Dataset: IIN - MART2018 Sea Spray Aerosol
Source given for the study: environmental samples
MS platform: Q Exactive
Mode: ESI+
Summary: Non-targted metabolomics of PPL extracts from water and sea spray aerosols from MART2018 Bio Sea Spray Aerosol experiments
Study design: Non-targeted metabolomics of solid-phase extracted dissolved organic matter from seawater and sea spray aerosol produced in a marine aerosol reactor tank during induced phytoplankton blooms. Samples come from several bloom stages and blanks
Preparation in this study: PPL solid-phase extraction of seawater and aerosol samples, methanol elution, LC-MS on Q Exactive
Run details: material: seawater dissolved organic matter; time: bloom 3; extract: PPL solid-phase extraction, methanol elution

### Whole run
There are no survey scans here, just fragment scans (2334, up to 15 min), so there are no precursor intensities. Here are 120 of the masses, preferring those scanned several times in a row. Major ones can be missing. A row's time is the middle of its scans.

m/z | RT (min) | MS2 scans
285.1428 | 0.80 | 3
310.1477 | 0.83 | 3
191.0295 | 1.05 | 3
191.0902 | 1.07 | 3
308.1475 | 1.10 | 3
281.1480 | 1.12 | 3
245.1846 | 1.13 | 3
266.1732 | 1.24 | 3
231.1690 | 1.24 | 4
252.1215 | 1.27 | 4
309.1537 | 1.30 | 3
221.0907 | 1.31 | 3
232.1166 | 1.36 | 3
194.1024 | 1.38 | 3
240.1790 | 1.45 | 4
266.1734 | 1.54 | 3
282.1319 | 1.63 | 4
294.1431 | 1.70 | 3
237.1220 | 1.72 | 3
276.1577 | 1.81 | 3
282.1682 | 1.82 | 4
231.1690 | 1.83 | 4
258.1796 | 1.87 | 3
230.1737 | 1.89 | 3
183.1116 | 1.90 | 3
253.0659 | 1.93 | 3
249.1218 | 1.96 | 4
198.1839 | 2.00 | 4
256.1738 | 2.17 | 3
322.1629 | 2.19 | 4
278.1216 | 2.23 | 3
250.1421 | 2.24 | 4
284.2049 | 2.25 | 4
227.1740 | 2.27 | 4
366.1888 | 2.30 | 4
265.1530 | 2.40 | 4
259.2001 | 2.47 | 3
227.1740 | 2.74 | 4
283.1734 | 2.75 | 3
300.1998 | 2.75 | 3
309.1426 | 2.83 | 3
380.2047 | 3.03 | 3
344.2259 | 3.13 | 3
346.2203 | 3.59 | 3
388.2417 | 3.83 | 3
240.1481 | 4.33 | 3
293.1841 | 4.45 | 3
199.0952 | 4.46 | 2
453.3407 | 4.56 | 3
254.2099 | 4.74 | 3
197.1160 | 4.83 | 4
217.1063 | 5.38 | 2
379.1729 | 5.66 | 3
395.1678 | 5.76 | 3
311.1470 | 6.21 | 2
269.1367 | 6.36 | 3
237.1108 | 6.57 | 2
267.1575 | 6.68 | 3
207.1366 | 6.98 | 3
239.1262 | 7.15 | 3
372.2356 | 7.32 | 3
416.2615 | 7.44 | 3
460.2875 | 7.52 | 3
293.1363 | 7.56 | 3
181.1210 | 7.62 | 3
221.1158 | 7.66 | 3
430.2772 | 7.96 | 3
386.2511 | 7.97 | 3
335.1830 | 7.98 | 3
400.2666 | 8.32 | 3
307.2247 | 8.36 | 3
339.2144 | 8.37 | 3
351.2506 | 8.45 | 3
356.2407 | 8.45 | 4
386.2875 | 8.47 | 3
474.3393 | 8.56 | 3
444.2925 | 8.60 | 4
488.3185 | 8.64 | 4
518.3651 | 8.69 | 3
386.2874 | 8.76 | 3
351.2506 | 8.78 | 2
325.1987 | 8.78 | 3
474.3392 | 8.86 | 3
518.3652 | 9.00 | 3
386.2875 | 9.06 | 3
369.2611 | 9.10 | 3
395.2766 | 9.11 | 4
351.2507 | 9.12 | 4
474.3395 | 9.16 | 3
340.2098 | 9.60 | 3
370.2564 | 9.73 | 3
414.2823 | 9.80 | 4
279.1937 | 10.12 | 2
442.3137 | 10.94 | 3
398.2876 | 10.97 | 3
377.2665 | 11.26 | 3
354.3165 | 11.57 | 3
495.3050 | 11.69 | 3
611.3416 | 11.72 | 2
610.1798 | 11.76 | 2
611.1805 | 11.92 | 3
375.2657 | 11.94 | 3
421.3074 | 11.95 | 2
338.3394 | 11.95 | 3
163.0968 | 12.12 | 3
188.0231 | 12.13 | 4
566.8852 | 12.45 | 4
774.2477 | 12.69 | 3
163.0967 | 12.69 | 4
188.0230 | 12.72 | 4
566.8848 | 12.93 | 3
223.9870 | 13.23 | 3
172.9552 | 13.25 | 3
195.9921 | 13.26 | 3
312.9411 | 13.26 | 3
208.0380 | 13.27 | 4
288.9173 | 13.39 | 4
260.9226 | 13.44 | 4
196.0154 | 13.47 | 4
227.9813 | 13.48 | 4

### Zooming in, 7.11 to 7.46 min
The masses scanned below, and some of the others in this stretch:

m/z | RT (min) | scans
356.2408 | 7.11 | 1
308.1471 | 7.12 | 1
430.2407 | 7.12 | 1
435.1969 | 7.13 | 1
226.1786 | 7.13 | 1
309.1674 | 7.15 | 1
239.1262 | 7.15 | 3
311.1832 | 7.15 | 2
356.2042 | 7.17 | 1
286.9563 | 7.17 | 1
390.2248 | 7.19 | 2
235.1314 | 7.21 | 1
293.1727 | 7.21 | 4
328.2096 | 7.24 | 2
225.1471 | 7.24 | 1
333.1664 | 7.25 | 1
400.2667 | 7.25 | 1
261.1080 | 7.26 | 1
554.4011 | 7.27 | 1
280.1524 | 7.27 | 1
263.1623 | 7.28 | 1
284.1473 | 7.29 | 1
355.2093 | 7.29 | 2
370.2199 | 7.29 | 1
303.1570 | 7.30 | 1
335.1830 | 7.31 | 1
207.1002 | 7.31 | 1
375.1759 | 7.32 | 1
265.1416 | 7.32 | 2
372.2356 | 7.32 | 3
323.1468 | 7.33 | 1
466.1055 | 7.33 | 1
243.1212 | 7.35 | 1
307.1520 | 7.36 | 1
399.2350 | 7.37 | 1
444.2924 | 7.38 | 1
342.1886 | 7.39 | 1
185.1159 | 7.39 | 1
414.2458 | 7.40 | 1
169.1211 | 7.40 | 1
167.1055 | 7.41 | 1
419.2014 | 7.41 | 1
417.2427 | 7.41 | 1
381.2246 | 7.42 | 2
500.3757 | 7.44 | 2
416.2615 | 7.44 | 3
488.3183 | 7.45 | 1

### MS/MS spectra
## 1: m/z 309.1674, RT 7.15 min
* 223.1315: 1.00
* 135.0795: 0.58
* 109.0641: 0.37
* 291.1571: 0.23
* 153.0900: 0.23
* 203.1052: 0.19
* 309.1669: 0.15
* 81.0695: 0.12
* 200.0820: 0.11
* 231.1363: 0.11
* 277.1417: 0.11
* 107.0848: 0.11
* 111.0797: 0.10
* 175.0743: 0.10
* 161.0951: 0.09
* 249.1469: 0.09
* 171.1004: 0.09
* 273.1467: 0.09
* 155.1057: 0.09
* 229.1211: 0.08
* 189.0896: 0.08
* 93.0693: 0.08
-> Ion formula C17H25O5+; adduct and structure open.
Peak formulas, by exact mass: m/z 309.1669 precursor; m/z 291.1571 C17H23O4+ (loss of H2O); m/z 277.1417 C16H21O4+ (loss of CH4O); m/z 273.1467 C17H21O3+ (loss of 2 H2O); m/z 249.1469 C15H21O3+ (loss of C2H4O2); m/z 231.1363 C15H19O2+ (loss of C2H6O3); m/z 229.1211 C15H17O2+; m/z 223.1315 C13H19O3+ (loss of C4H6O2); m/z 203.1052 C13H15O2+ (loss of C4H10O3); m/z 189.0896 C12H13O2+ (loss of C5H12O3); m/z 175.0743 C11H11O2+ (loss of C6H14O3); m/z 171.1004 C9H15O3+ (loss of C8H10O2); m/z 161.0951 C11H13O+ (loss of C6H12O4); m/z 155.1057 C9H15O2+ (loss of C8H10O3); m/z 153.0900 C9H13O2+ (loss of C8H12O3); m/z 135.0795 C9H11O+ (loss of C8H14O4); m/z 111.0797 C7H11O+ (loss of C10H14O4); m/z 109.0641 C7H9O+; m/z 107.0848 C8H11+; m/z 93.0693 C7H9+; m/z 81.0695 C6H9+

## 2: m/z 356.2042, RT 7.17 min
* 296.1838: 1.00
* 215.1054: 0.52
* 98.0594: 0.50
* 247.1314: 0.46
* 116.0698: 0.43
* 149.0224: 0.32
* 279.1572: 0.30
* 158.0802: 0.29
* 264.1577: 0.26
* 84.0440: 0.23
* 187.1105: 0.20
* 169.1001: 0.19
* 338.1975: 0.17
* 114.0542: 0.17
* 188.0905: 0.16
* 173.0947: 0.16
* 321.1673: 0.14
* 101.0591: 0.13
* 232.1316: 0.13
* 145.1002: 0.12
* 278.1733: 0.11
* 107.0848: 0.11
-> Ion formula C18H30NO6+; adduct and structure open.
Peak formulas, by exact mass: m/z 321.1673 C18H25O5+ (loss of H2O + NH3); m/z 296.1838 C16H26NO4+ (loss of C2H4O2); m/z 279.1572 C16H23O4+ (loss of C2H7NO2); m/z 278.1733 C16H24NO3+ (loss of C2H6O3); m/z 264.1577 C15H22NO3+ (loss of C3H8O3); m/z 247.1314 C15H19O3+; m/z 188.0905 C8H14NO4+ (loss of C10H16O2); m/z 187.1105 C13H15O+; m/z 173.0947 C12H13O+; m/z 169.1001 C13H13+; m/z 158.0802 C7H12NO3+ (loss of C11H18O3); m/z 149.0224 C8H5O3+; m/z 145.1002 C11H13+; m/z 116.0698 C5H10NO2+; m/z 114.0542 C5H8NO2+; m/z 107.0848 C8H11+; m/z 101.0591 C5H9O2+; m/z 98.0594 C5H8NO+; m/z 84.0440 C4H6NO+

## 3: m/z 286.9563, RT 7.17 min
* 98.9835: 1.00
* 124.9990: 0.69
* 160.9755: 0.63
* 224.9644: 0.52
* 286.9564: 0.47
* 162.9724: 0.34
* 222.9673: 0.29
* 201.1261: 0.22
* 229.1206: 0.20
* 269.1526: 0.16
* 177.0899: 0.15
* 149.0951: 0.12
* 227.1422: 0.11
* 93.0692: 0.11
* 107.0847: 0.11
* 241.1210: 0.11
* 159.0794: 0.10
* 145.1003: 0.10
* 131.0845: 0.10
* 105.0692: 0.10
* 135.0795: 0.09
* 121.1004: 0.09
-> No confident match or formula.

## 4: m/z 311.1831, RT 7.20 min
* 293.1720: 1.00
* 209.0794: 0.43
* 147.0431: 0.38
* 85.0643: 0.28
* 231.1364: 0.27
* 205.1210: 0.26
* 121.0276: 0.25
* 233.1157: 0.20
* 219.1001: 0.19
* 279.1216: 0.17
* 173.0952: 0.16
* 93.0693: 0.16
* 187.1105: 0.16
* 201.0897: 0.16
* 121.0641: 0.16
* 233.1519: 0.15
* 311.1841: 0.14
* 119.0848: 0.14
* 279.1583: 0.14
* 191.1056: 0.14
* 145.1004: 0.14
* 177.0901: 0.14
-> Ion formula C17H27O5+; adduct and structure open.
Peak formulas, by exact mass: m/z 311.1841 precursor; m/z 293.1720 C17H25O4+ (loss of H2O); m/z 279.1583 C16H23O4+ (loss of CH4O); m/z 233.1519 C15H21O2+ (loss of C2H6O3); m/z 233.1157 C14H17O3+; m/z 231.1364 C15H19O2+; m/z 209.0794 C11H13O4+ (loss of C6H14O); m/z 205.1210 C13H17O2+ (loss of C4H10O3); m/z 191.1056 C12H15O2+ (loss of C5H12O3); m/z 177.0901 C11H13O2+ (loss of C6H14O3); m/z 147.0431 C9H7O2+; m/z 145.1004 C11H13+ (loss of C6H14O5); m/z 121.0641 C8H9O+ (loss of C9H18O4); m/z 121.0276 C7H5O2+ (loss of C10H22O3); m/z 119.0848 C9H11+ (loss of C8H16O5); m/z 93.0693 C7H9+; m/z 85.0643 C5H9O+

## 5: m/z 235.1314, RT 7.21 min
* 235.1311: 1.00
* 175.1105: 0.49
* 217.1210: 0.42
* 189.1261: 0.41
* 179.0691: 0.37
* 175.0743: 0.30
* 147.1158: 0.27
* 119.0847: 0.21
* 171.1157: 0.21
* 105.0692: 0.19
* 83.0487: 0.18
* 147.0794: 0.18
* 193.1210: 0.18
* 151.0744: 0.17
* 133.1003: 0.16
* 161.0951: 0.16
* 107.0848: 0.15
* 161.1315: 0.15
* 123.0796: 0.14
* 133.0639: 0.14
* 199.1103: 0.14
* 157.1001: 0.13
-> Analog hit: Terrecyclic Acid | C=C1C(=O)CC2C3CCC(C(=O)O)C12CC3(C)C | [M+H]+ | delta -14.0157 | -CH2. So [M+H]+ of C14H18O3. The formula is firmer than the structure.
Peak formulas, by exact mass: m/z 235.1311 precursor; m/z 217.1210 C14H17O2+ (loss of H2O); m/z 199.1103 C14H15O+ (loss of 2 H2O); m/z 193.1210 C12H17O2+ (loss of C2H2O); m/z 189.1261 C13H17O+ (loss of CH2O2); m/z 179.0691 C10H11O3+ (loss of C4H8); m/z 175.1105 C12H15O+ (loss of C2H4O2); m/z 175.0743 C11H11O2+ (loss of C3H8O); m/z 171.1157 C13H15+ (loss of CH2O2 + H2O); m/z 161.1315 C12H17+ (loss of C2H2O3); m/z 161.0951 C11H13O+ (loss of C3H6O2); m/z 157.1001 C12H13+ (loss of C2H6O3); m/z 151.0744 C9H11O2+ (loss of C5H8O); m/z 147.1158 C11H15+ (loss of C3H4O3); m/z 147.0794 C10H11O+ (loss of C4H8O2); m/z 133.1003 C10H13+ (loss of C4H6O3); m/z 133.0639 C9H9O+ (loss of C5H10O2); m/z 123.0796 C8H11O+ (loss of C6H8O2); m/z 119.0847 C9H11+ (loss of C5H8O3); m/z 107.0848 C8H11+ (loss of C6H8O3); m/z 105.0692 C8H9+ (loss of C6H10O3)

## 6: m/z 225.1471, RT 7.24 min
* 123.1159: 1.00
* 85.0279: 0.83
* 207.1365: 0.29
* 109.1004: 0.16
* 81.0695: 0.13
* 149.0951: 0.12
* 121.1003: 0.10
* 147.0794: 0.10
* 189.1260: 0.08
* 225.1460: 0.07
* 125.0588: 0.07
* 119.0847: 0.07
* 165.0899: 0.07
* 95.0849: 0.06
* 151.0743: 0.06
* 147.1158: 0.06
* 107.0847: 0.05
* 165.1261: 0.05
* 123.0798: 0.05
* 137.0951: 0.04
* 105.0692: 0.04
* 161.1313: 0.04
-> Ion formula C13H21O3+; adduct and structure open.
Peak formulas, by exact mass: m/z 225.1460 precursor; m/z 207.1365 C13H19O2+ (loss of H2O); m/z 189.1260 C13H17O+ (loss of 2 H2O); m/z 165.1261 C11H17O+ (loss of C2H4O2); m/z 165.0899 C10H13O2+ (loss of C3H8O); m/z 151.0743 C9H11O2+ (loss of C4H10O); m/z 149.0951 C10H13O+ (loss of C3H8O2); m/z 147.1158 C11H15+ (loss of C2H6O3); m/z 147.0794 C10H11O+; m/z 137.0951 C9H13O+ (loss of C4H8O2); m/z 125.0588 C7H9O2+ (loss of C6H12O); m/z 123.1159 C9H15+ (loss of C4H6O3); m/z 123.0798 C8H11O+ (loss of C5H10O2); m/z 121.1003 C9H13+ (loss of C4H8O3); m/z 119.0847 C9H11+ (loss of C4H10O3); m/z 109.1004 C8H13+ (loss of C5H8O3); m/z 107.0847 C8H11+ (loss of C5H10O3); m/z 105.0692 C8H9+ (loss of C5H12O3); m/z 95.0849 C7H11+ (loss of C6H10O3); m/z 85.0279 C4H5O2+ (loss of C9H16O); m/z 81.0695 C6H9+ (loss of C7H12O3)

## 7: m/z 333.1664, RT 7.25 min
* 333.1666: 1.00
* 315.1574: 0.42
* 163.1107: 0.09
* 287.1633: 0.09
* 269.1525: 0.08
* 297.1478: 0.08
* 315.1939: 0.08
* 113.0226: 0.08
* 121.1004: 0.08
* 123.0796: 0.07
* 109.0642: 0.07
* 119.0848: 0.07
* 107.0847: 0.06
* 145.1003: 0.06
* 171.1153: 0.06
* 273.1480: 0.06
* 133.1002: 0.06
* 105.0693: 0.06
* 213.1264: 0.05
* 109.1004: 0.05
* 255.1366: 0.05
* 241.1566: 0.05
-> Best ion formula, uncertain: C19H25O5+. A better scan would help confirm this.
Peak formulas, by exact mass: m/z 333.1666 precursor; m/z 315.1574 C19H23O4+ (loss of H2O); m/z 287.1633 C18H23O3+ (loss of CH2O2); m/z 269.1525 C18H21O2+ (loss of CH2O2 + H2O); m/z 255.1366 C17H19O2+ (loss of C2H6O3); m/z 241.1566 C17H21O+ (loss of C2H4O4); m/z 213.1264 C15H17O+ (loss of C4H8O4); m/z 171.1153 C13H15+ (loss of C6H10O5); m/z 163.1107 C11H15O+ (loss of C8H10O4); m/z 145.1003 C11H13+ (loss of C8H12O5); m/z 133.1002 C10H13+; m/z 123.0796 C8H11O+; m/z 121.1004 C9H13+; m/z 119.0848 C9H11+; m/z 113.0226 C5H5O3+; m/z 109.1004 C8H13+; m/z 109.0642 C7H9O+; m/z 107.0847 C8H11+; m/z 105.0693 C8H9+

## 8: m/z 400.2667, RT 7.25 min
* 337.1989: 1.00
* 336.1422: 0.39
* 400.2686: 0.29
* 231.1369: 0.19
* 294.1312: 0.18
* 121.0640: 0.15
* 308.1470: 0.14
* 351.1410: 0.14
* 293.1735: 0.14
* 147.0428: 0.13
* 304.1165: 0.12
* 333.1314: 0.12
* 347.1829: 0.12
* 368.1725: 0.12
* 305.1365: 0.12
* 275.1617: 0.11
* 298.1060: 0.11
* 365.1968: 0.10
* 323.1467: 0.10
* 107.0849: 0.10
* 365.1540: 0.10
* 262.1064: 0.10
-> Ion formula C21H38NO6+; adduct and structure open. A better scan would help confirm this. Much of the strong signal is not assigned to this ion.

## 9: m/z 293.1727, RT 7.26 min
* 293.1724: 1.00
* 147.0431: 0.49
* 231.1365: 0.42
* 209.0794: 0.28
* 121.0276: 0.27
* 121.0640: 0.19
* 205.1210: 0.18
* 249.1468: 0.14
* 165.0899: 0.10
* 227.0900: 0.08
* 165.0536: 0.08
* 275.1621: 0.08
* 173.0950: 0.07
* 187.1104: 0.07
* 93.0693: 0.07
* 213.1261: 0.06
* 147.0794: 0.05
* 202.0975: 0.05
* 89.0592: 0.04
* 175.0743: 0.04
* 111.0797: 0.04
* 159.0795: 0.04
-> Ion formula C17H25O4+; adduct and structure open.
Peak formulas, by exact mass: m/z 293.1724 precursor; m/z 275.1621 C17H23O3+ (loss of H2O); m/z 249.1468 C15H21O3+ (loss of C2H4O); m/z 231.1365 C15H19O2+ (loss of C2H6O2); m/z 213.1261 C15H17O+; m/z 209.0794 C11H13O4+ (loss of C6H12); m/z 205.1210 C13H17O2+ (loss of C4H8O2); m/z 187.1104 C13H15O+ (loss of C4H10O3); m/z 175.0743 C11H11O2+ (loss of C6H14O2); m/z 173.0950 C12H13O+ (loss of C5H12O3); m/z 165.0899 C10H13O2+ (loss of C7H12O2); m/z 165.0536 C9H9O3+ (loss of C8H16O); m/z 159.0795 C11H11O+ (loss of C6H14O3); m/z 147.0794 C10H11O+ (loss of C7H14O3); m/z 147.0431 C9H7O2+ (loss of C8H18O2); m/z 121.0640 C8H9O+ (loss of C9H16O3); m/z 121.0276 C7H5O2+ (loss of C10H20O2); m/z 111.0797 C7H11O+ (loss of C10H14O3); m/z 93.0693 C7H9+

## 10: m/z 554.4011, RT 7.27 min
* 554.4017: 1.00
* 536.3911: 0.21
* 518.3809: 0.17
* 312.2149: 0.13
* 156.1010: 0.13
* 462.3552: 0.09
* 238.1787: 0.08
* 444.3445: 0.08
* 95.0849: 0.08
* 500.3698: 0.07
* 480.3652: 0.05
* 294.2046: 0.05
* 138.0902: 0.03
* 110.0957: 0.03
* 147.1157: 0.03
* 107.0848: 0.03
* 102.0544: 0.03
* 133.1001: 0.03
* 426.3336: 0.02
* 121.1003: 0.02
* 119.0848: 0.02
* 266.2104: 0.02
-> Ion formula C31H56NO7+; adduct and structure open.
Peak formulas, by exact mass: m/z 554.4017 precursor; m/z 536.3911 C31H54NO6+ (loss of H2O); m/z 518.3809 C31H52NO5+ (loss of 2 H2O); m/z 500.3698 C31H50NO4+ (loss of 3 H2O); m/z 480.3652 C28H50NO5+ (loss of C3H6O2); m/z 462.3552 C28H48NO4+ (loss of C3H8O3); m/z 444.3445 C28H46NO3+; m/z 426.3336 C28H44NO2+; m/z 312.2149 C17H30NO4+; m/z 294.2046 C17H28NO3+; m/z 266.2104 C16H28NO2+; m/z 238.1787 C14H24NO2+; m/z 156.1010 C8H14NO2+; m/z 147.1157 C11H15+; m/z 138.0902 C8H12NO+; m/z 133.1001 C10H13+; m/z 121.1003 C9H13+; m/z 119.0848 C9H11+; m/z 110.0957 C7H12N+; m/z 107.0848 C8H11+; m/z 102.0544 C4H8NO2+; m/z 95.0849 C7H11+

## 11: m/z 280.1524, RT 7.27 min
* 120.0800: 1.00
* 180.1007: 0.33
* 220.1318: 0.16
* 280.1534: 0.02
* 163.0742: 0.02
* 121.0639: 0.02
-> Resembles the [M+H]+ spectrum of 3-hydroxypentanoyl phenylalanine (CCC(O)CC(=O)NC(Cc1ccccc1)C(=O)O, m/z 266.1387); the precursor differs by +CH2. Ion C15H22NO4+, neutral C15H21NO4. Reads as one more CH2 (methylated form or homolog).
Peak formulas, by exact mass: m/z 280.1534 precursor; m/z 220.1318 C13H18NO2+ (loss of C2H4O2); m/z 180.1007 C10H14NO2+ (loss of C5H8O2); m/z 163.0742 C10H11O2+ (loss of C5H11NO2); m/z 121.0639 C8H9O+ (loss of C7H13NO3); m/z 120.0800 C8H10N+ (loss of C7H12O4)

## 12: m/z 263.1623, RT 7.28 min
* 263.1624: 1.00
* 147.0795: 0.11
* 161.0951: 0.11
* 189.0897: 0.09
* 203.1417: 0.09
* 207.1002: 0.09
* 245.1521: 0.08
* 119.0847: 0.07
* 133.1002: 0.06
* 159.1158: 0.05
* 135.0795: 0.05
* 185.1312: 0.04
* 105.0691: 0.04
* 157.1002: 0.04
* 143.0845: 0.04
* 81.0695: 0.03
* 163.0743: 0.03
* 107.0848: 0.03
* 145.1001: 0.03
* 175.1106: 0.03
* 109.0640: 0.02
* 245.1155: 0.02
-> Ion formula C16H23O3+; adduct and structure open.
Peak formulas, by exact mass: m/z 263.1624 precursor; m/z 245.1521 C16H21O2+ (loss of H2O); m/z 207.1002 C12H15O3+ (loss of C4H8); m/z 203.1417 C14H19O+ (loss of C2H4O2); m/z 189.0897 C12H13O2+ (loss of C4H10O); m/z 185.1312 C14H17+ (loss of C2H6O3); m/z 175.1106 C12H15O+ (loss of C4H8O2); m/z 163.0743 C10H11O2+ (loss of C6H12O); m/z 161.0951 C11H13O+ (loss of C5H10O2); m/z 159.1158 C12H15+ (loss of C4H8O3); m/z 157.1002 C12H13+ (loss of C4H10O3); m/z 147.0795 C10H11O+ (loss of C6H12O2); m/z 145.1001 C11H13+ (loss of C5H10O3); m/z 143.0845 C11H11+ (loss of C5H12O3); m/z 135.0795 C9H11O+ (loss of C7H12O2); m/z 133.1002 C10H13+ (loss of C6H10O3); m/z 119.0847 C9H11+ (loss of C7H12O3); m/z 109.0640 C7H9O+ (loss of C9H14O2); m/z 107.0848 C8H11+ (loss of C8H12O3); m/z 105.0691 C8H9+ (loss of C8H14O3); m/z 81.0695 C6H9+ (loss of C10H14O3)

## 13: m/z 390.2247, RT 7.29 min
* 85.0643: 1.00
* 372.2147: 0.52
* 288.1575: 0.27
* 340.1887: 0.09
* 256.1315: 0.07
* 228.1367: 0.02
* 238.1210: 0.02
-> Ion formula C22H32NO5+; adduct and structure open.
Peak formulas, by exact mass: m/z 372.2147 C22H30NO4+ (loss of H2O); m/z 340.1887 C21H26NO3+; m/z 288.1575 C17H22NO3+ (loss of C5H10O2); m/z 256.1315 C16H18NO2+ (loss of C6H14O3); m/z 85.0643 C5H9O+

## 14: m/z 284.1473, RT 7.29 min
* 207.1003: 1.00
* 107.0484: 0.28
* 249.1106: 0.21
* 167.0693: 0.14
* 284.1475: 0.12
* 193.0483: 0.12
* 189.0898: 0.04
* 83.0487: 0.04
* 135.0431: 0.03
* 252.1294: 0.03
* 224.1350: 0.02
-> Ion C14H22NO5+, likely [M+NH4]+ of C14H18O5; structure open.
Peak formulas, by exact mass: m/z 284.1475 precursor; m/z 249.1106 C14H17O4+ (loss of H2O + NH3); m/z 207.1003 C12H15O3+ (loss of C2H7NO2); m/z 189.0898 C12H13O2+; m/z 167.0693 C9H11O3+ (loss of C5H11NO2); m/z 107.0484 C7H7O+ (loss of C7H15NO4); m/z 83.0487 C5H7O+

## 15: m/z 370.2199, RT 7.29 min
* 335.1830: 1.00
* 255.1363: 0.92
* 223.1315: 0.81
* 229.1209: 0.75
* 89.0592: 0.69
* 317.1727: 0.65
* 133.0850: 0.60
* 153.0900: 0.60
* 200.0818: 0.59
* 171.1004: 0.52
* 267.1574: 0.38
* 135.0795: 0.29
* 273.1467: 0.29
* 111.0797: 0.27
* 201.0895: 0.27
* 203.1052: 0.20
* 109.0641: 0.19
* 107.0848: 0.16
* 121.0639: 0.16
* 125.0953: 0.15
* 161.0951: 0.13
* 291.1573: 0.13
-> Ion C19H32NO6+, likely [M+NH4]+ of C19H28O6; structure open.
Peak formulas, by exact mass: m/z 335.1830 C19H27O5+ (loss of H2O + NH3); m/z 317.1727 C19H25O4+ (loss of 2 H2O + NH3); m/z 291.1573 C17H23O4+; m/z 273.1467 C17H21O3+; m/z 267.1574 C15H23O4+ (loss of C4H9NO2); m/z 255.1363 C17H19O2+; m/z 223.1315 C13H19O3+ (loss of C6H13NO3); m/z 203.1052 C13H15O2+; m/z 201.0895 C13H13O2+; m/z 200.0818 C13H12O2+•; m/z 171.1004 C9H15O3+ (loss of C10H17NO3); m/z 161.0951 C11H13O+; m/z 153.0900 C9H13O2+; m/z 135.0795 C9H11O+; m/z 133.0850 C6H13O3+; m/z 125.0953 C8H13O+; m/z 121.0639 C8H9O+; m/z 111.0797 C7H11O+; m/z 109.0641 C7H9O+; m/z 107.0848 C8H11+; m/z 89.0592 C4H9O2+

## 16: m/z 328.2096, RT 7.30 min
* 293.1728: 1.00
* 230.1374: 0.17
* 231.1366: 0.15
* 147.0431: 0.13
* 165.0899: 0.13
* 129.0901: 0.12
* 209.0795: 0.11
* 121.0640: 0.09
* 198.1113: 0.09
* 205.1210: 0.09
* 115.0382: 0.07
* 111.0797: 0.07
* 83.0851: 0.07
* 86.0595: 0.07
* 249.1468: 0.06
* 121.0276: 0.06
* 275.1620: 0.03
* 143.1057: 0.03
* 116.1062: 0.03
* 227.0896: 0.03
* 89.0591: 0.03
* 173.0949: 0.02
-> Ion C17H30NO5+, likely [M+NH4]+ of C17H26O5; structure open. Class: Organooxygen compounds.
Peak formulas, by exact mass: m/z 293.1728 C17H25O4+ (loss of H2O + NH3); m/z 249.1468 C15H21O3+; m/z 231.1366 C15H19O2+; m/z 230.1374 C11H20NO4+ (loss of C6H10O); m/z 198.1113 C10H16NO3+ (loss of C7H14O2); m/z 165.0899 C10H13O2+ (loss of C7H17NO3); m/z 147.0431 C9H7O2+; m/z 129.0901 C7H13O2+ (loss of C10H17NO3); m/z 121.0640 C8H9O+; m/z 121.0276 C7H5O2+; m/z 115.0382 C5H7O3+; m/z 111.0797 C7H11O+; m/z 83.0851 C6H11+

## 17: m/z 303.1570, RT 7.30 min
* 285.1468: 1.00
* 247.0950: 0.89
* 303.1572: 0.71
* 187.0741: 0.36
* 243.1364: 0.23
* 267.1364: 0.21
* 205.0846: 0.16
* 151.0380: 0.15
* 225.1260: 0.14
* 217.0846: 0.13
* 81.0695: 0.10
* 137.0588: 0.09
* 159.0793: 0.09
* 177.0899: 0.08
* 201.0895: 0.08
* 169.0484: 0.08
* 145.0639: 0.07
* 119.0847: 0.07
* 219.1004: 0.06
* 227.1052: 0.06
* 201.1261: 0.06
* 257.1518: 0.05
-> Ion formula C18H23O4+; adduct and structure open.
Peak formulas, by exact mass: m/z 303.1572 precursor; m/z 285.1468 C18H21O3+ (loss of H2O); m/z 267.1364 C18H19O2+ (loss of 2 H2O); m/z 257.1518 C17H21O2+ (loss of CH2O2); m/z 247.0950 C14H15O4+ (loss of C4H8); m/z 243.1364 C16H19O2+ (loss of C2H4O2); m/z 227.1052 C15H15O2+ (loss of C3H8O2); m/z 225.1260 C16H17O+ (loss of C2H6O3); m/z 219.1004 C13H15O3+ (loss of C5H8O); m/z 217.0846 C13H13O3+ (loss of C5H10O); m/z 205.0846 C12H13O3+ (loss of C6H10O); m/z 201.1261 C14H17O+ (loss of C4H6O3); m/z 201.0895 C13H13O2+ (loss of C5H10O2); m/z 187.0741 C12H11O2+ (loss of C6H12O2); m/z 177.0899 C11H13O2+ (loss of C7H10O2); m/z 169.0484 C8H9O4+ (loss of C10H14); m/z 159.0793 C11H11O+ (loss of C7H12O3); m/z 151.0380 C8H7O3+ (loss of C10H16O); m/z 145.0639 C10H9O+ (loss of C8H14O3); m/z 137.0588 C8H9O2+ (loss of C10H14O2); m/z 119.0847 C9H11+ (loss of C9H12O4); m/z 81.0695 C6H9+

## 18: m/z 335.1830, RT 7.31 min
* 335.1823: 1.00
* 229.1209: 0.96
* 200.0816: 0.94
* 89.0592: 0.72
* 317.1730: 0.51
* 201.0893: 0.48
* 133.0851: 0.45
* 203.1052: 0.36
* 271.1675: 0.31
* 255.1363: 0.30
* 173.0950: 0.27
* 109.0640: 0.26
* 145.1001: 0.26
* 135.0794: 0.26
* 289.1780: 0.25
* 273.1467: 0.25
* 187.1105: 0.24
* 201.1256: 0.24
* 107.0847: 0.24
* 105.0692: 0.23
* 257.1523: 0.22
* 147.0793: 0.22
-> Comes out with scan 15, and the two masses fit one molecule, C19H28O6, as [M+NH4]+ there and [M+H-H2O]+ here. So this ion is probably C19H27O5+.
Peak formulas, by exact mass: m/z 335.1823 precursor; m/z 317.1730 C19H25O4+ (loss of H2O); m/z 289.1780 C18H25O3+ (loss of CH2O2); m/z 273.1467 C17H21O3+ (loss of C2H6O2); m/z 271.1675 C18H23O2+ (loss of CH2O2 + H2O); m/z 257.1523 C17H21O2+ (loss of C2H6O3); m/z 255.1363 C17H19O2+; m/z 229.1209 C15H17O2+ (loss of C4H10O3); m/z 203.1052 C13H15O2+ (loss of C6H12O3); m/z 201.1256 C14H17O+ (loss of C5H10O4); m/z 201.0893 C13H13O2+ (loss of C6H14O3); m/z 200.0816 C13H12O2+•; m/z 187.1105 C13H15O+ (loss of C6H12O4); m/z 173.0950 C12H13O+ (loss of C7H14O4); m/z 147.0793 C10H11O+ (loss of C9H16O4); m/z 145.1001 C11H13+ (loss of C8H14O5); m/z 135.0794 C9H11O+; m/z 109.0640 C7H9O+; m/z 107.0847 C8H11+; m/z 105.0692 C8H9+

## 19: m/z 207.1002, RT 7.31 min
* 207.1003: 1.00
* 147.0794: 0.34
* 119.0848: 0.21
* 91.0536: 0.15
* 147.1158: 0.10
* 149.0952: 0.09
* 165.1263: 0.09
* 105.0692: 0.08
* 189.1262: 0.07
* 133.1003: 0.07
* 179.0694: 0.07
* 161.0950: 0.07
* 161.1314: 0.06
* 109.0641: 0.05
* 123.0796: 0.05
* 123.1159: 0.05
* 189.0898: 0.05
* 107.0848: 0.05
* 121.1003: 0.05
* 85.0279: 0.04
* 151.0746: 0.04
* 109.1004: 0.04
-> Ion formula C12H15O3+; adduct and structure open.
Peak formulas, by exact mass: m/z 207.1003 precursor; m/z 189.0898 C12H13O2+ (loss of H2O); m/z 179.0694 C10H11O3+ (loss of C2H4); m/z 161.0950 C11H13O+ (loss of CH2O2); m/z 151.0746 C9H11O2+ (loss of C3H4O); m/z 149.0952 C10H13O+ (loss of C2H2O2); m/z 147.0794 C10H11O+ (loss of C2H4O2); m/z 133.1003 C10H13+ (loss of C2H2O3); m/z 123.1159 C9H15+ (loss of C3O3); m/z 123.0796 C8H11O+ (loss of C4H4O2); m/z 121.1003 C9H13+ (loss of C3H2O3); m/z 119.0848 C9H11+ (loss of C3H4O3); m/z 109.1004 C8H13+ (loss of C4H2O3); m/z 109.0641 C7H9O+ (loss of C5H6O2); m/z 107.0848 C8H11+ (loss of C4H4O3); m/z 105.0692 C8H9+ (loss of C4H6O3); m/z 91.0536 C7H7+ (loss of C5H8O3); m/z 85.0279 C4H5O2+ (loss of C8H10O)

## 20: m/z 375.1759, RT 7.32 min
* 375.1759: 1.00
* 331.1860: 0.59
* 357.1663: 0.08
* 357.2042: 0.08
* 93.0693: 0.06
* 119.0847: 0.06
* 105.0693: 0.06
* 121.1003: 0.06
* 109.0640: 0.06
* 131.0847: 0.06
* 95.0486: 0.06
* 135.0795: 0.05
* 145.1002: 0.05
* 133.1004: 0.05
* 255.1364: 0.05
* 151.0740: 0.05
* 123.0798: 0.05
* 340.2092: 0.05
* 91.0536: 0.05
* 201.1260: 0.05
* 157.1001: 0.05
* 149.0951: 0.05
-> Elutes with scan 15, and together they fit one molecule, C19H28O6, as [M+NH4]+ there and [M+Na]+ here. So this ion is probably C19H28NaO6+.
Peak formulas, by exact mass: m/z 375.1759 precursor; m/z 331.1860 C18H28NaO4+ (loss of CO2); m/z 255.1364 C17H19O2+; m/z 201.1260 C14H17O+ (loss of C5H11NaO5); m/z 157.1001 C12H13+; m/z 151.0740 C9H11O2+; m/z 149.0951 C10H13O+; m/z 145.1002 C11H13+; m/z 135.0795 C9H11O+; m/z 133.1004 C10H13+; m/z 131.0847 C10H11+; m/z 123.0798 C8H11O+; m/z 121.1003 C9H13+; m/z 119.0847 C9H11+; m/z 109.0640 C7H9O+; m/z 105.0693 C8H9+; m/z 95.0486 C6H7O+; m/z 93.0693 C7H9+; m/z 91.0536 C7H7+

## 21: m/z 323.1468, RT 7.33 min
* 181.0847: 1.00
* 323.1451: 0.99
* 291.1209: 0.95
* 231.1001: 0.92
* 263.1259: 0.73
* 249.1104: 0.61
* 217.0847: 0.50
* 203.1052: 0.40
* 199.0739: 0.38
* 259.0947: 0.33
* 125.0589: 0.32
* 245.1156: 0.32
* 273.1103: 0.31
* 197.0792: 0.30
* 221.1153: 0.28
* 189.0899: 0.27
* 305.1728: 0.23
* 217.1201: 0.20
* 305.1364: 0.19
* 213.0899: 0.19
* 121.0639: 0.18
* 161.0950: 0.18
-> Ion formula C17H23O6+; adduct and structure open.
Peak formulas, by exact mass: m/z 323.1451 precursor; m/z 305.1364 C17H21O5+ (loss of H2O); m/z 291.1209 C16H19O5+ (loss of CH4O); m/z 273.1103 C16H17O4+; m/z 263.1259 C15H19O4+ (loss of C2H4O2); m/z 259.0947 C15H15O4+; m/z 249.1104 C14H17O4+ (loss of C3H6O2); m/z 245.1156 C15H17O3+ (loss of C2H6O3); m/z 231.1001 C14H15O3+ (loss of C3H8O3); m/z 221.1153 C13H17O3+ (loss of C4H6O3); m/z 217.1201 C14H17O2+ (loss of C3H6O4); m/z 217.0847 C13H13O3+ (loss of C4H10O3); m/z 213.0899 C14H13O2+; m/z 203.1052 C13H15O2+ (loss of C4H8O4); m/z 197.0792 C10H13O4+ (loss of C7H10O2); m/z 189.0899 C12H13O2+ (loss of C5H10O4); m/z 181.0847 C10H13O3+ (loss of C7H10O3); m/z 161.0950 C11H13O+ (loss of C6H10O5); m/z 125.0589 C7H9O2+ (loss of C10H14O4); m/z 121.0639 C8H9O+

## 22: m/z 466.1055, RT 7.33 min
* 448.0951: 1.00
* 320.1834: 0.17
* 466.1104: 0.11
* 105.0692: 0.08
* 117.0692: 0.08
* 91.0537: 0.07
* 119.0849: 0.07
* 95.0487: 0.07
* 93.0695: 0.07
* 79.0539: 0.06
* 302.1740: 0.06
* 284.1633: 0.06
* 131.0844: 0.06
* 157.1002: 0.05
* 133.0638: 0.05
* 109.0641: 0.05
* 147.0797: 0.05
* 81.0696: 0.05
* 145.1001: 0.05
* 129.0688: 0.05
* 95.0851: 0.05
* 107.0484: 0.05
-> Neutral losses: H2O to 448.0951. Candidate ion formulas, none certain: C21H25NO7PS+ 0.61; C22H25ClNO6S+ 0.29. The first would be C21H24NO7PS as [M+H]+. Under C21H25NO7PS+: peaks explained: 448.0951 C21H23NO6PS+, 302.1740 C18H24NO3+, 284.1633 C18H22NO2+, 157.1002 C12H13+, 147.0797 C10H11O+, 145.1001 C11H13+, 133.0638 C9H9O+, 131.0844 C10H11+, 129.0688 C10H9+, 119.0849 C9H11+, 117.0692 C9H9+, 109.0641 C7H9O+, 107.0484 C7H7O+, 105.0692 C8H9+, 95.0851 C7H11+, 95.0487 C6H7O+, 93.0695 C7H9+, 91.0537 C7H7+, 81.0696 C6H9+, 79.0539 C6H7+.

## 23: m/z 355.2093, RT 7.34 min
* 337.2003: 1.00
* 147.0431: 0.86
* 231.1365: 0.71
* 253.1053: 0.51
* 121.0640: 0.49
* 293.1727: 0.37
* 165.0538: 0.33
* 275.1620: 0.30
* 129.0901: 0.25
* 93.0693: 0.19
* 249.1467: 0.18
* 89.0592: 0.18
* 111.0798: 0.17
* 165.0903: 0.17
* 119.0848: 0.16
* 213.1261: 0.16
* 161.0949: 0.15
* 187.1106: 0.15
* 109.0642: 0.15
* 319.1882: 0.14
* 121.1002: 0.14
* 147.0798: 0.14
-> Ion C19H31O6+, likely [M+H]+ of C19H30O6; structure open.
Peak formulas, by exact mass: m/z 319.1882 C19H27O4+ (loss of 2 H2O); m/z 293.1727 C17H25O4+ (loss of C2H6O2); m/z 275.1620 C17H23O3+; m/z 253.1053 C13H17O5+ (loss of C6H14O); m/z 249.1467 C15H21O3+ (loss of C4H10O3); m/z 187.1106 C13H15O+; m/z 165.0903 C10H13O2+ (loss of C9H18O4); m/z 165.0538 C9H9O3+ (loss of C10H22O3); m/z 161.0949 C11H13O+ (loss of C8H18O5); m/z 147.0798 C10H11O+; m/z 147.0431 C9H7O2+; m/z 129.0901 C7H13O2+; m/z 121.1002 C9H13+; m/z 121.0640 C8H9O+; m/z 119.0848 C9H11+; m/z 111.0798 C7H11O+; m/z 109.0642 C7H9O+; m/z 93.0693 C7H9+; m/z 89.0592 C4H9O2+

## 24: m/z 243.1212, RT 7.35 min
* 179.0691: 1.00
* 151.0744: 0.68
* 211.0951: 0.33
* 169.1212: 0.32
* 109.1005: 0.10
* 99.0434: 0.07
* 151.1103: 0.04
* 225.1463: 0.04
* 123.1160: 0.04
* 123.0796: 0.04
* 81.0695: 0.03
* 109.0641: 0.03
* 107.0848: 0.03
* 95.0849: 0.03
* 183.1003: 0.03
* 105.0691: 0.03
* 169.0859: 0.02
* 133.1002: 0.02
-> Ion C12H19O5+, likely [M+H]+ of C12H18O5; structure open.
Peak formulas, by exact mass: m/z 211.0951 C11H15O4+ (loss of CH4O); m/z 179.0691 C10H11O3+; m/z 169.1212 C10H17O2+ (loss of C2H2O3); m/z 151.1103 C10H15O+ (loss of C2H4O4); m/z 151.0744 C9H11O2+ (loss of C3H8O3); m/z 123.1160 C9H15+ (loss of C3H4O5); m/z 109.1005 C8H13+ (loss of C4H6O5); m/z 99.0434 C5H7O2+ (loss of C7H12O3)

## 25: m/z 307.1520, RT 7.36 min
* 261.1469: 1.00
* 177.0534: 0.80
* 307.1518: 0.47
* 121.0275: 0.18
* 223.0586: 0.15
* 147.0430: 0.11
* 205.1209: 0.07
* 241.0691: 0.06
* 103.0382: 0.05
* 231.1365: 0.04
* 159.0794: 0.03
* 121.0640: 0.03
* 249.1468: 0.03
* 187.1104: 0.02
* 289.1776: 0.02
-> Ion formula C17H23O5+; adduct and structure open.
Peak formulas, by exact mass: m/z 307.1518 precursor; m/z 261.1469 C16H21O3+ (loss of CH2O2); m/z 231.1365 C15H19O2+ (loss of C2H4O3); m/z 223.0586 C11H11O5+ (loss of C6H12); m/z 205.1209 C13H17O2+ (loss of C4H6O3); m/z 177.0534 C10H9O3+ (loss of C7H14O2); m/z 147.0430 C9H7O2+ (loss of C8H16O3); m/z 121.0275 C7H5O2+ (loss of C10H18O3); m/z 103.0382 C4H7O3+

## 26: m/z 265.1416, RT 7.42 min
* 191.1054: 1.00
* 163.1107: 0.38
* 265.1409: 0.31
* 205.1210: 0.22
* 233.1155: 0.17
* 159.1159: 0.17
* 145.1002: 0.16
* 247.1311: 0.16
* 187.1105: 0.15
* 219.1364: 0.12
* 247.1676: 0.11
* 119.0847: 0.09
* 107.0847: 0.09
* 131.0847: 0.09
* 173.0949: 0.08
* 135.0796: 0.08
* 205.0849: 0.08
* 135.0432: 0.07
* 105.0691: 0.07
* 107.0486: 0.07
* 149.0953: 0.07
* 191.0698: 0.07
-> Ion formula C15H21O4+; adduct and structure open.
Peak formulas, by exact mass: m/z 265.1409 precursor; m/z 247.1311 C15H19O3+ (loss of H2O); m/z 233.1155 C14H17O3+ (loss of CH4O); m/z 219.1364 C14H19O2+ (loss of CH2O2); m/z 205.1210 C13H17O2+ (loss of C2H4O2); m/z 205.0849 C12H13O3+ (loss of C3H8O); m/z 191.1054 C12H15O2+ (loss of C3H6O2); m/z 191.0698 C11H11O3+ (loss of C4H10O); m/z 187.1105 C13H15O+ (loss of C2H6O3); m/z 173.0949 C12H13O+ (loss of C3H8O3); m/z 163.1107 C11H15O+ (loss of C4H6O3); m/z 159.1159 C12H15+ (loss of C3H6O4); m/z 149.0953 C10H13O+ (loss of C5H8O3); m/z 145.1002 C11H13+ (loss of C4H8O4); m/z 135.0796 C9H11O+ (loss of C6H10O3); m/z 135.0432 C8H7O2+ (loss of C7H14O2); m/z 131.0847 C10H11+ (loss of C5H10O4); m/z 119.0847 C9H11+ (loss of C6H10O4); m/z 107.0847 C8H11+ (loss of C7H10O4); m/z 107.0486 C7H7O+ (loss of C8H14O3); m/z 105.0691 C8H9+ (loss of C7H12O4)
Possible structures (probability): CC1=C2C3OC(=O)C(C)C3(O)CCC2(C)CCC1=O as [M+H]+ 7%; artemisinin, CC1CCC2C(C)C(=O)OC3OC4(C)CCC1C32OO4 as [M+H-H2O]+ 4%; COC(=O)C1=CC2CC(C)(C)CC23CC(=O)OCC13 as [M+H]+ 3%; none of these 86%

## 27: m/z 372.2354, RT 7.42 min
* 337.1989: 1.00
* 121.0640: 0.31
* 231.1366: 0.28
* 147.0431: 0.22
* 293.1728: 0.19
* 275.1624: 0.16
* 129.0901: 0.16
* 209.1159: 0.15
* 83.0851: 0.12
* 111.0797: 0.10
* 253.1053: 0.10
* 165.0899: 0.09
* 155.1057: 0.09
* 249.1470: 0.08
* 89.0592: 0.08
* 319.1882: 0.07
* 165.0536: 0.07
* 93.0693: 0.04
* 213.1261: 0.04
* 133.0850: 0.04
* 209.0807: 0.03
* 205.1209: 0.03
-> Elutes with scan 23, and together they fit one molecule, C19H30O6, as [M+H]+ there and [M+NH4]+ here. The ion is then C19H34NO6+.
Peak formulas, by exact mass: m/z 337.1989 C19H29O5+ (loss of H2O + NH3); m/z 319.1882 C19H27O4+ (loss of 2 H2O + NH3); m/z 293.1728 C17H25O4+; m/z 275.1624 C17H23O3+; m/z 209.1159 C12H17O3+ (loss of C7H17NO3); m/z 165.0899 C10H13O2+; m/z 165.0536 C9H9O3+; m/z 155.1057 C9H15O2+; m/z 147.0431 C9H7O2+; m/z 129.0901 C7H13O2+; m/z 121.0640 C8H9O+; m/z 111.0797 C7H11O+; m/z 93.0693 C7H9+; m/z 89.0592 C4H9O2+; m/z 83.0851 C6H11+

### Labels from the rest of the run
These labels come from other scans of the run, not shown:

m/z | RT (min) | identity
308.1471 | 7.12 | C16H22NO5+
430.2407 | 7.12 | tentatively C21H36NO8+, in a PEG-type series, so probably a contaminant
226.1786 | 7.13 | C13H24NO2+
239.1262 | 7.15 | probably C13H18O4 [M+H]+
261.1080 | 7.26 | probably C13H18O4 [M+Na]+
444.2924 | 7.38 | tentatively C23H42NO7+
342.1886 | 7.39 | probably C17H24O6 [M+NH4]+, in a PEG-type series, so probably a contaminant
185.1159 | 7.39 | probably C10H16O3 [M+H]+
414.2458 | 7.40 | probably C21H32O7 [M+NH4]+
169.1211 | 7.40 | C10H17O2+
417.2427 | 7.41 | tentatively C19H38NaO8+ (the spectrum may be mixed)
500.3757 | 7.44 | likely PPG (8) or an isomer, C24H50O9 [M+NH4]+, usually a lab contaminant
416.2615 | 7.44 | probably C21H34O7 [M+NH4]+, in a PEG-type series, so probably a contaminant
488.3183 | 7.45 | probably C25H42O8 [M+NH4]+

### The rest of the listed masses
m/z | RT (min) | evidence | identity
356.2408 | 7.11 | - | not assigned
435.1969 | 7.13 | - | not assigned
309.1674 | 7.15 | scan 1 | C17H25O5+
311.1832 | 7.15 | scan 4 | C17H27O5+, in a PEG-type series, so probably a contaminant
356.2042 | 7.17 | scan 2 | C18H30NO6+
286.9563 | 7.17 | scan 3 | not assigned
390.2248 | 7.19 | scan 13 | C22H32NO5+
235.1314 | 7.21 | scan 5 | probably C14H18O3 [M+H]+
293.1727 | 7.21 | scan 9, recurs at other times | C17H25O4+ (perhaps background, or a peak's tail)
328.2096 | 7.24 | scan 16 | probably C17H26O5 [M+NH4]+, in a PEG-type series, so probably a contaminant
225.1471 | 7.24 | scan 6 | C13H21O3+
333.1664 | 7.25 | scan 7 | tentatively C19H25O5+
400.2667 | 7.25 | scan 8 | probably C21H38NO6+ (the spectrum may be mixed)
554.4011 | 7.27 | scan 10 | C31H56NO7+
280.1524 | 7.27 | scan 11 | probably C15H21NO4 [M+H]+
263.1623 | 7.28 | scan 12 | C16H23O3+
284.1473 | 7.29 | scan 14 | probably C14H18O5 [M+NH4]+
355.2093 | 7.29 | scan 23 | probably C19H30O6 [M+H]+, in a PEG-type series, so probably a contaminant
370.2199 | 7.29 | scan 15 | probably C19H28O6 [M+NH4]+
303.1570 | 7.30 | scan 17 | C18H23O4+
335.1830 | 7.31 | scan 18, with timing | probably [M+H-H2O]+ of the molecule that gives 370.2199 (C19H28O6)
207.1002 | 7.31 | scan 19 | C12H15O3+
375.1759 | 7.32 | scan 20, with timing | probably [M+Na]+ of the molecule that gives 370.2199 (C19H28O6)
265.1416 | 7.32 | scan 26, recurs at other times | C15H21O4+ (perhaps background, or a peak's tail)
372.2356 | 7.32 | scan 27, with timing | probably [M+NH4]+ of the molecule that gives 355.2093 (C19H30O6), in a PEG-type series, so probably a contaminant
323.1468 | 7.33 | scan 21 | C17H23O6+
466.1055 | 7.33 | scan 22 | not assigned
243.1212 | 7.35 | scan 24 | probably C12H18O5 [M+H]+
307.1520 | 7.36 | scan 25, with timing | probably [M+H-H2O]+ of the molecule that gives 342.1886 (C17H24O6), in a PEG-type series, so probably a contaminant
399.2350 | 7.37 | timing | probably [M+H]+ of the molecule that gives 416.2615 (C21H34O7), in a PEG-type series, so probably a contaminant
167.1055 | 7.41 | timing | probably [M+H-H2O]+ of the molecule that gives 185.1159 (C10H16O3)
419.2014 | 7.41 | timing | probably [M+Na]+ of the molecule that gives 414.2458 (C21H32O7)
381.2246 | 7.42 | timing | probably [M+H-H2O]+ of the molecule that gives 416.2615 (C21H34O7), in a PEG-type series, so probably a contaminant

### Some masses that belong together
- At 7.29 min, 2 masses probably come from one molecule, C19H30O6, in a PEG-type series, so probably a contaminant: 355.2093 [M+H]+ and 372.2356 [M+NH4]+.
- At 7.29 min, 3 masses probably come from one molecule, C19H28O6: 370.2199 [M+NH4]+, 375.1759 [M+Na]+ and 335.1830 [M+H-H2O]+.
- At 7.39 min, 2 masses probably come from one molecule, C17H24O6, in a PEG-type series, so probably a contaminant: 342.1886 [M+NH4]+ and 307.1520 [M+H-H2O]+.
- At 7.39 min, 2 masses probably come from one molecule, C10H16O3: 185.1159 [M+H]+ and 167.1055 [M+H-H2O]+.
- At 7.40 min, 2 masses probably come from one molecule, C21H32O7: 414.2458 [M+NH4]+ and 419.2014 [M+Na]+.
- At 7.44 min, 3 masses probably come from one molecule, C21H34O7, in a PEG-type series, so probably a contaminant: 416.2615 [M+NH4]+, 399.2350 [M+H]+ and 381.2246 [M+H-H2O]+.